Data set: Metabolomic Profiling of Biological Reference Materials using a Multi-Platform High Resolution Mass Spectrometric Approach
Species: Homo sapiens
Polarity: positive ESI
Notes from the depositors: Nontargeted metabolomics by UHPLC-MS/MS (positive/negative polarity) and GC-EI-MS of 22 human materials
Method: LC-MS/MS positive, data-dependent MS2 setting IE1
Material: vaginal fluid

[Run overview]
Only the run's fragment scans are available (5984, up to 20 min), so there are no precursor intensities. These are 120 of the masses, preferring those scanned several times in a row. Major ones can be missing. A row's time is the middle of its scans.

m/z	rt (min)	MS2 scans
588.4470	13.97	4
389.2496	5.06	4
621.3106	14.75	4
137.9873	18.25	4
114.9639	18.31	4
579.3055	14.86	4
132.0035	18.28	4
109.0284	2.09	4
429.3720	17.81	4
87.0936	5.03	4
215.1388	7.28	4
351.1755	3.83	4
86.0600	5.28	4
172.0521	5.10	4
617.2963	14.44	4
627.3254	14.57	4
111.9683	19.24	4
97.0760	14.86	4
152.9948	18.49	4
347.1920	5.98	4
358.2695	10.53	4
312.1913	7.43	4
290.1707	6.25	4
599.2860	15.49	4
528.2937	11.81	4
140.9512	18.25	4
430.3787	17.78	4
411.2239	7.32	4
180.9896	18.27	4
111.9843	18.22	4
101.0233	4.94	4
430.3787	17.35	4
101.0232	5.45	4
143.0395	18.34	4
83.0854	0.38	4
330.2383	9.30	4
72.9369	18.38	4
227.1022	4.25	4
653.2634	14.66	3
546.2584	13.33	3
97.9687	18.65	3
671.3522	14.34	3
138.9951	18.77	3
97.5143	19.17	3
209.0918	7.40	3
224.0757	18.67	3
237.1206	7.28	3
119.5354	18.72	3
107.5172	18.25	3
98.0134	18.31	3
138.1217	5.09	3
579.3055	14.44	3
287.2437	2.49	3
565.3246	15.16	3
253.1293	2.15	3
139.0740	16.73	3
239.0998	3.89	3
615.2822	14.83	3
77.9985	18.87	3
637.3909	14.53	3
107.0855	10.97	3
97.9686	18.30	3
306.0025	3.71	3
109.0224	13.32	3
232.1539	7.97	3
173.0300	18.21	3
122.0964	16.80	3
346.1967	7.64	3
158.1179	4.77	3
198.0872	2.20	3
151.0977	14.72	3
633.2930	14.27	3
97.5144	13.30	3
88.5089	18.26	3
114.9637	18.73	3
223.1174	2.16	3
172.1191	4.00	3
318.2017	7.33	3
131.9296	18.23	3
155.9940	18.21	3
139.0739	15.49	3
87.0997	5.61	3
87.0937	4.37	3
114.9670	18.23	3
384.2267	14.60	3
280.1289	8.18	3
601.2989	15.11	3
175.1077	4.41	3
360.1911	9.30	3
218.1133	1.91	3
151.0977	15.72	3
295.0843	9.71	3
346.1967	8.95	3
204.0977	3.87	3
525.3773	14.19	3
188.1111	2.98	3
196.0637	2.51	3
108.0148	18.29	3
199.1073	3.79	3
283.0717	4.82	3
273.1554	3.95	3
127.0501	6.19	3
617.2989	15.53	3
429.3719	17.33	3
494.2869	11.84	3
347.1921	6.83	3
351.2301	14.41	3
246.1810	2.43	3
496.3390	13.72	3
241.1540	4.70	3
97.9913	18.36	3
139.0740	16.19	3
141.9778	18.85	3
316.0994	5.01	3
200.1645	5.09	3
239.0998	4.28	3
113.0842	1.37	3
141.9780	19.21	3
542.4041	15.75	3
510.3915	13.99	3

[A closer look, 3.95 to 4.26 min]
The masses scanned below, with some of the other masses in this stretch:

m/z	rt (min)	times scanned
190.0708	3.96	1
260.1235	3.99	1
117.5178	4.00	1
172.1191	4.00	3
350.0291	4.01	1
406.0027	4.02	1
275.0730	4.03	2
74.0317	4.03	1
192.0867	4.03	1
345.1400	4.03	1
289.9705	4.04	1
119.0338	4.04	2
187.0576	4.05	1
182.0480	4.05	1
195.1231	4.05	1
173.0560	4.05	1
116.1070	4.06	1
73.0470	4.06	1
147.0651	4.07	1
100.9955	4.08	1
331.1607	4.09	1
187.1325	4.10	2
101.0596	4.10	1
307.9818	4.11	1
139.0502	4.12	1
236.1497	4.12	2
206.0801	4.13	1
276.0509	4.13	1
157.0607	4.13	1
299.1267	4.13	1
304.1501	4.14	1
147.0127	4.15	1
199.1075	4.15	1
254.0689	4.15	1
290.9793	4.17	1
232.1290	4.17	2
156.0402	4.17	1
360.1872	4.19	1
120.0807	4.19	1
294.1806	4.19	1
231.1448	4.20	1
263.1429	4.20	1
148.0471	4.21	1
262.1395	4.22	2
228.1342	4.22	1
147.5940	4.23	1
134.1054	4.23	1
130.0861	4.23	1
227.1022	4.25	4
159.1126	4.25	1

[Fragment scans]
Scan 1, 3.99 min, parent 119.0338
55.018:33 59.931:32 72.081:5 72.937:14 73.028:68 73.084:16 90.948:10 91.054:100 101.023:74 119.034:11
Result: Ion C4H7O4+, likely [M+H]+ of C4H6O4; structure open. Confidence 1.00. Class: Carboxylic acids and derivatives.
Candidates for C4H6O4 [M+H]+, with the chance of each:
  Succinic acid, O=C(O)CCC(=O)O (11%)
  Methylmalonic acid, CC(C(=O)O)C(=O)O (4%)
  something else (85%)
Annotated peaks:
  119.034: C4H7O4+ (precursor)
  101.023: C4H5O3+ (loss of H2O)
  73.028: C3H5O2+ (loss of CH2O2)
  55.018: C3H3O+ (loss of CH2O2 + H2O)

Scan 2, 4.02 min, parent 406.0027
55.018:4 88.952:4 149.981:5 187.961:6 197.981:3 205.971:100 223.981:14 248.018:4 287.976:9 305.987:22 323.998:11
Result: Likely inorganic or metal-containing ion. Confidence 0.65.

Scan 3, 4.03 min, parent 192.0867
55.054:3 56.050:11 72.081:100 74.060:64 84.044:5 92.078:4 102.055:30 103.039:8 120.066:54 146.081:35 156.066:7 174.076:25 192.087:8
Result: Ion C7H14NO5+, likely [M+H]+ of C7H13NO5; structure open. Confidence 0.95. Class: Carboxylic acids and derivatives.
Candidates for C7H13NO5 [M+H]+, with the chance of each:
  N-lactoylthreonine, CC(O)C(=O)NC(C(=O)O)C(C)O (17%)
  something else (83%)
Annotated peaks:
  192.087: C7H14NO5+ (precursor)
  174.076: C7H12NO4+ (loss of H2O)
  156.066: C7H10NO3+ (loss of 2 H2O)
  146.081: C6H12NO3+ (loss of CH2O2)
  120.066: C4H10NO3+ (loss of C3H4O2)
  103.039: C4H7O3+ (loss of C3H7NO2)
  102.055: C4H8NO2+ (loss of C3H6O3)
  84.044: C4H6NO+
  74.060: C3H8NO+
  72.081: C4H10N+
  56.050: C3H6N+

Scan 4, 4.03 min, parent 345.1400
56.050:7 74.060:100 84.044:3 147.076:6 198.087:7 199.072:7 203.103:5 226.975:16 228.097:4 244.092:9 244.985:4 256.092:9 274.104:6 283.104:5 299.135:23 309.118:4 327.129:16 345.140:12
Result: Composition C13H21N4O7+; not identified further. Confidence 0.98.
Annotated peaks:
  345.140: C13H21N4O7+ (precursor)
  327.129: C13H19N4O6+ (loss of H2O)
  299.135: C12H19N4O5+ (loss of CH2O2)
  283.104: C11H15N4O5+ (loss of C2H6O2)
  274.104: C10H16N3O6+ (loss of C3H5NO)
  256.092: C10H14N3O5+ (loss of C3H7NO2)
  244.092: C9H14N3O5+
  203.103: C8H15N2O4+
  199.072: C8H11N2O4+
  198.087: C8H12N3O3+
  147.076: C5H11N2O3+
  74.060: C3H8NO+
  56.050: C3H6N+

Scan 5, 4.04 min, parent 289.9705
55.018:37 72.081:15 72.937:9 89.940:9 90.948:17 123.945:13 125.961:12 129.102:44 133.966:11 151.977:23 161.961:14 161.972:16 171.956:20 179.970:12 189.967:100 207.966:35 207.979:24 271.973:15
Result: Likely inorganic or metal-containing ion. Confidence 0.65.

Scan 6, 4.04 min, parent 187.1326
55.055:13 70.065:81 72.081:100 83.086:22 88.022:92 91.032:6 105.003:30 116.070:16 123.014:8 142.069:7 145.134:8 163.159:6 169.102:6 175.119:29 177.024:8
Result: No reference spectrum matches. Formula: undetermined. Low-mass fragments fit 145.134 C7H17N2O+, 116.070 C5H10NO2+, 83.086 C6H11+, 55.055 C4H7+.

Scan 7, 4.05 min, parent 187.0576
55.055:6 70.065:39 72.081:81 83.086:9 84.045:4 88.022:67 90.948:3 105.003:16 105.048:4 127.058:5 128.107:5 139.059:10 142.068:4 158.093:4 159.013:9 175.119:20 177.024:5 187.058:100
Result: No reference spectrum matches. Formula: undetermined. Low-mass fragments fit 55.055 C4H7+.

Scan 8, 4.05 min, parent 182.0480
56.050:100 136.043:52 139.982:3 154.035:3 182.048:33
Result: [M+H]+ of C5H11NO4S; probably methionine sulfone, CS(=O)(=O)CCC(N)C(=O)O or a near isomer. Confidence 0.72. Class: Carboxylic acids and derivatives.
Candidates for C5H11NO4S [M+H]+, with the chance of each:
  methionine sulfone, CS(=O)(=O)CCC(N)C(=O)O (43%)
  something else (57%)
Annotated peaks:
  182.048: C5H12NO4S+ (precursor)
  136.043: C4H10NO2S+ (loss of CH2O2)
  56.050: C3H6N+

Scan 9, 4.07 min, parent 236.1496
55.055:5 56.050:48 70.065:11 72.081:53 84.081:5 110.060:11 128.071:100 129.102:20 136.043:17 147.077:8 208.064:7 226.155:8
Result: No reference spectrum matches. Tentative formulas, best first: C10H22NO5+, score 0.22. Low-mass fragments fit 129.102 C6H13N2O+, 72.081 C4H10N+, 70.065 C4H8N+, 56.050 C3H6N+, 55.055 C4H7+.

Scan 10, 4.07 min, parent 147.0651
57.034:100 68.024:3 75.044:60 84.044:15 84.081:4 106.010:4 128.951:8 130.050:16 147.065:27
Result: Composition C6H11O4+; not identified further. Confidence 0.99.
Annotated peaks:
  147.065: C6H11O4+ (precursor)
  75.044: C3H7O2+ (loss of C3H4O2)
  57.034: C3H5O+ (loss of C3H6O3)

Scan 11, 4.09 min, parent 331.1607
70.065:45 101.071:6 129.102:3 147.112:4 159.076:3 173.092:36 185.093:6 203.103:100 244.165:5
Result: Ion C13H23N4O6+, likely [M+H]+ of C13H22N4O6; structure open. Confidence 0.83. Class: Carboxylic acids and derivatives. A better scan would help confirm this.
Candidates for C13H22N4O6 [M+H]+, with the chance of each:
  Ser-Gln-Pro, NC(=O)CCC(NC(=O)C(N)CO)C(=O)N1CCCC1C(=O)O (38%)
  something else (62%)
Annotated peaks:
  244.165: C11H22N3O3+ (loss of C2HNO3)
  203.103: C8H15N2O4+
  185.093: C8H13N2O3+
  173.092: C7H13N2O3+
  147.112: C6H15N2O2+
  101.071: C4H9N2O+
  70.065: C4H8N+

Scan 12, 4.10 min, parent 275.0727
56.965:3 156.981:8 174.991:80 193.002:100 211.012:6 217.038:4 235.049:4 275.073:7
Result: Ion formula probably C9H16NaO8+. Some main peaks are unassigned, so the spectrum may be mixed.

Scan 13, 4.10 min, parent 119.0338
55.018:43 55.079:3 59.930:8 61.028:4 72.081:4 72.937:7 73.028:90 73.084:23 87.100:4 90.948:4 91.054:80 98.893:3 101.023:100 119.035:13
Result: Ion C4H7O4+, likely [M+H]+ of C4H6O4; structure open. Confidence 0.99.
Candidates for C4H6O4 [M+H]+, with the chance of each:
  Succinic acid, O=C(O)CCC(=O)O (11%)
  Methylmalonic acid, CC(C(=O)O)C(=O)O (4%)
  something else (85%)
Annotated peaks:
  119.035: C4H7O4+ (precursor)
  101.023: C4H5O3+ (loss of H2O)
  73.028: C3H5O2+ (loss of CH2O2)
  55.018: C3H3O+ (loss of CH2O2 + H2O)

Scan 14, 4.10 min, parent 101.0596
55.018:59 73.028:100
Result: Tentatively Ethyl acrylate, C=CC(=O)OCC (C5H8O2, [M+H]+). Confidence 0.60.
Candidates for C5H8O2 [M+H]+, with the chance of each:
  Ethyl acrylate, C=CC(=O)OCC (60%)
  something else (40%)
Annotated peaks:
  73.028: C3H5O2+ (loss of C2H4)
  55.018: C3H3O+ (loss of C2H6O)

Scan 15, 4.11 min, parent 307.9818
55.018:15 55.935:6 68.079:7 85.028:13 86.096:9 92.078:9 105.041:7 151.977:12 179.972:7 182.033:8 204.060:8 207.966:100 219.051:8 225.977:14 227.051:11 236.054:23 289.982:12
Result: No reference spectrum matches. Formula: undetermined. Low-mass fragments fit 86.096 C5H12N+, 85.028 C4H5O2+, 55.018 C3H3O+.

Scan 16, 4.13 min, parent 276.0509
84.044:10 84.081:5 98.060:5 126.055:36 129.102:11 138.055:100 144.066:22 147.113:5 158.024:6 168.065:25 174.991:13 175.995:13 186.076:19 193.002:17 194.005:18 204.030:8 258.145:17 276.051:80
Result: Ion C8H15NNaO6S+, likely [M+Na]+ of C8H15NO6S; structure open. Confidence 0.92. Class: Carboxylic acids and derivatives. This ion alone may not settle the call.
Annotated peaks:
  276.051: C8H15NNaO6S+ (precursor)
  204.030: C5H11NNaO4S+ (loss of C3H4O2)
  186.076: C8H12NO4+
  168.065: C8H10NO3+
  158.024: C4H9NNaO2S+
  144.066: C6H10NO3+
  138.055: C7H8NO2+
  126.055: C6H8NO2+
  98.060: C5H8NO+
  84.081: C5H10N+
  84.044: C4H6NO+

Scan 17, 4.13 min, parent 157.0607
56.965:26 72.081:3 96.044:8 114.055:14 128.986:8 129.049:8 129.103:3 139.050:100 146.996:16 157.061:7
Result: Tentatively Cc1[nH]c(=O)[nH]c(=O)c1CO (C6H8N2O3, [M+H]+). Confidence 0.57. Class: Diazines.
Candidates for C6H8N2O3 [M+H]+, with the chance of each:
  Cc1[nH]c(=O)[nH]c(=O)c1CO (57%)
  5-(2-hydroxyethyl)-1H-pyrimidine-2,4-dione, O=c1[nH]cc(CCO)c(=O)[nH]1 (11%)
  5-(hydroxymethyl)-1-methylpyrimidine-2,4-dione, Cn1cc(CO)c(=O)[nH]c1=O (6%)
  something else (26%)
Annotated peaks:
  157.061: C6H9N2O3+ (precursor)
  139.050: C6H7N2O2+ (loss of H2O)
  114.055: C5H8NO2+ (loss of HNCO)
  96.044: C5H6NO+ (loss of CH3NO2)

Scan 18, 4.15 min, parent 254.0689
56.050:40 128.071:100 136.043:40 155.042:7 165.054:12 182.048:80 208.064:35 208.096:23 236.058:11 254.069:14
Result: Elutes with scan 16, and together they fit one molecule, C8H15NO6S, as [M+Na]+ there and [M+H]+ here. So this ion is probably C8H16NO6S+.
Candidates for C8H15NO6S [M+H]+, with the chance of each:
  CC(O)C(=O)NC(CCS(C)(=O)=O)C(=O)O (in silico) (21%)
  something else (79%)
Annotated peaks:
  254.069: C8H16NO6S+ (precursor)
  236.058: C8H14NO5S+ (loss of H2O)
  208.064: C7H14NO4S+ (loss of CH2O2)
  182.048: C5H12NO4S+ (loss of C3H4O2)
  136.043: C4H10NO2S+
  128.071: C6H10NO2+
  56.050: C3H6N+

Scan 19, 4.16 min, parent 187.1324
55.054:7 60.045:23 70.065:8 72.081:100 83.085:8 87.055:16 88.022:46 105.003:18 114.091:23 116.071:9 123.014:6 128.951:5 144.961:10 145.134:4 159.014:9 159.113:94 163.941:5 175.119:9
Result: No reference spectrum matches. Formula: undetermined. Low-mass fragments fit 159.113 C7H15N2O2+, 116.071 C5H10NO2+, 114.091 C6H12NO+, 83.085 C6H11+, 55.054 C4H7+.

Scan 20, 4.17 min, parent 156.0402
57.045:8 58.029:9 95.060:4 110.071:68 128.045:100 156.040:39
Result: Ion C5H6N3O3+, likely [M+H]+ of C5H5N3O3; structure open. Confidence 0.93.
Annotated peaks:
  156.040: C5H6N3O3+ (precursor)
  128.045: C4H6N3O2+ (loss of CO)
  58.029: C2H4NO+ (loss of C3H2N2O2)
  57.045: C2H5N2+ (loss of C3HNO3)

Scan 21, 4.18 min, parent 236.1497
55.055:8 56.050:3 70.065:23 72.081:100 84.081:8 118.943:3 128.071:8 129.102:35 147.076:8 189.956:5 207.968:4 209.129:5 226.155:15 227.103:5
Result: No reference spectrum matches. Tentative formulas, best first: C11H18N5O+, score 0.17. Low-mass fragments fit 129.102 C6H13N2O+, 84.081 C5H10N+, 72.081 C4H10N+, 70.065 C4H8N+, 55.055 C4H7+. Commonly read as 70.065 (proline immonium), though other structures fit.

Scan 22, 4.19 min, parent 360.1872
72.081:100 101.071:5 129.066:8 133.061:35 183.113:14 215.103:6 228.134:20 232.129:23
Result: Ion C14H26N5O6+, likely [M+H]+ of C14H25N5O6; structure open. Confidence 1.00.
Annotated peaks:
  232.129: C9H18N3O4+
  228.134: C10H18N3O3+
  215.103: C9H15N2O4+
  183.113: C9H15N2O2+
  133.061: C4H9N2O3+
  129.066: C5H9N2O2+
  101.071: C4H9N2O+
  72.081: C4H10N+

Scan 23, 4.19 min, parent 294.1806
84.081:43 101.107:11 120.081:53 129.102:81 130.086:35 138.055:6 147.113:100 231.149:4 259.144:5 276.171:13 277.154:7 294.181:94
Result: [M+H]+ of C15H23N3O3; a weak lead is phenylalanyllysine, NCCCCC(NC(=O)C(N)Cc1ccccc1)C(=O)O or something close to it. Confidence 0.53. Class: Carboxylic acids and derivatives.
Candidates for C15H23N3O3 [M+H]+, with the chance of each:
  phenylalanyllysine, NCCCCC(NC(=O)C(N)Cc1ccccc1)C(=O)O (43%)
  something else (57%)
Annotated peaks:
  294.181: C15H24N3O3+ (precursor)
  277.154: C15H21N2O3+ (loss of NH3)
  276.171: C15H22N3O2+ (loss of H2O)
  259.144: C15H19N2O2+ (loss of H2O + NH3)
  147.113: C6H15N2O2+
  138.055: C7H8NO2+
  130.086: C6H12NO2+
  129.102: C6H13N2O+
  120.081: C8H10N+
  101.107: C5H13N2+
  84.081: C5H10N+

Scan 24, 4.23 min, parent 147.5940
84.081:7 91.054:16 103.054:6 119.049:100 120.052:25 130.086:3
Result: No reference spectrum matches. Formula: undetermined.

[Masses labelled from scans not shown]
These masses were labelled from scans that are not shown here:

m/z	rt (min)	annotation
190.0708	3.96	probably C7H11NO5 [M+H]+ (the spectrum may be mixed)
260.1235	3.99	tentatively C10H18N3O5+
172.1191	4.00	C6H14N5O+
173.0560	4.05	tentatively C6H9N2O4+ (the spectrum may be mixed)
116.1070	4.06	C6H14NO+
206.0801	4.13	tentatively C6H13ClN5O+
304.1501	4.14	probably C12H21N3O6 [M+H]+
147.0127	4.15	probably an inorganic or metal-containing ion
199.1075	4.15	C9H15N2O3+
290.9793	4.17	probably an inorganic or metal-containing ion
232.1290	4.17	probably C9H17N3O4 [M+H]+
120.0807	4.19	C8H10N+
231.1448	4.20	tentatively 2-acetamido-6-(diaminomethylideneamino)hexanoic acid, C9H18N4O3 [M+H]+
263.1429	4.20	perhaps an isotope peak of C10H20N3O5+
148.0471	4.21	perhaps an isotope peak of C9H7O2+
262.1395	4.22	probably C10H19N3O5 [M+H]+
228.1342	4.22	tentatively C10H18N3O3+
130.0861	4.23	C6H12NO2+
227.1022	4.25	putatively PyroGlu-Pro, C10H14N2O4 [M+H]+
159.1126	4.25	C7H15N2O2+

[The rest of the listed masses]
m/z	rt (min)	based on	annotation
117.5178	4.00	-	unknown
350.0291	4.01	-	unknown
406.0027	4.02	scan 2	probably an inorganic or metal-containing ion
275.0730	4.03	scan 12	tentatively C9H16NaO8+ (the spectrum may be mixed)
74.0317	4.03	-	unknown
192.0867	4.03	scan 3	probably C7H13NO5 [M+H]+
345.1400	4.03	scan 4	C13H21N4O7+
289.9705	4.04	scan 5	probably an inorganic or metal-containing ion
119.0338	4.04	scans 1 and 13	probably C4H6O4 [M+H]+
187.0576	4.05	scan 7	unknown
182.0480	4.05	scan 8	likely methionine sulfone or an isomer, C5H11NO4S [M+H]+
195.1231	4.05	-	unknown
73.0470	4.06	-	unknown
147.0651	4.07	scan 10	C6H11O4+
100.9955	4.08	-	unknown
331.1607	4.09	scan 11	probably C13H22N4O6 [M+H]+
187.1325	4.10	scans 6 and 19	unknown
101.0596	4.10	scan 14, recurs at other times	tentatively Ethyl acrylate, C5H8O2 [M+H]+ (perhaps background, or a peak's tail)
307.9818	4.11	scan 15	unknown
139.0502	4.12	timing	probably [M+H-H2O]+ of the molecule that gives 157.0607 (tentatively Cc1[nH]c(=O)[nH]c(=O)c1CO)
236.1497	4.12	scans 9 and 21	unknown
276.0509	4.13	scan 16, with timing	probably [M+Na]+ of the molecule that gives 254.0689 (C8H15NO6S)
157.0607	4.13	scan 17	tentatively Cc1[nH]c(=O)[nH]c(=O)c1CO, C6H8N2O3 [M+H]+
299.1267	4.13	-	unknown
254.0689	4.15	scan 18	probably C8H15NO6S [M+H]+
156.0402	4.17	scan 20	probably C5H5N3O3 [M+H]+
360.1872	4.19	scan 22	probably C14H25N5O6 [M+H]+
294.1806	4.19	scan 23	tentatively phenylalanyllysine or an isomer, C15H23N3O3 [M+H]+
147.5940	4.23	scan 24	unknown
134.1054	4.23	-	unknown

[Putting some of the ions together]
- At 4.13 min, 2 masses probably come from one molecule, tentatively Cc1[nH]c(=O)[nH]c(=O)c1CO (C6H8N2O3): 157.0607 [M+H]+ and 139.0502 [M+H-H2O]+.
- At 4.15 min, 2 masses probably come from one molecule, C8H15NO6S: 254.0689 [M+H]+ and 276.0509 [M+Na]+.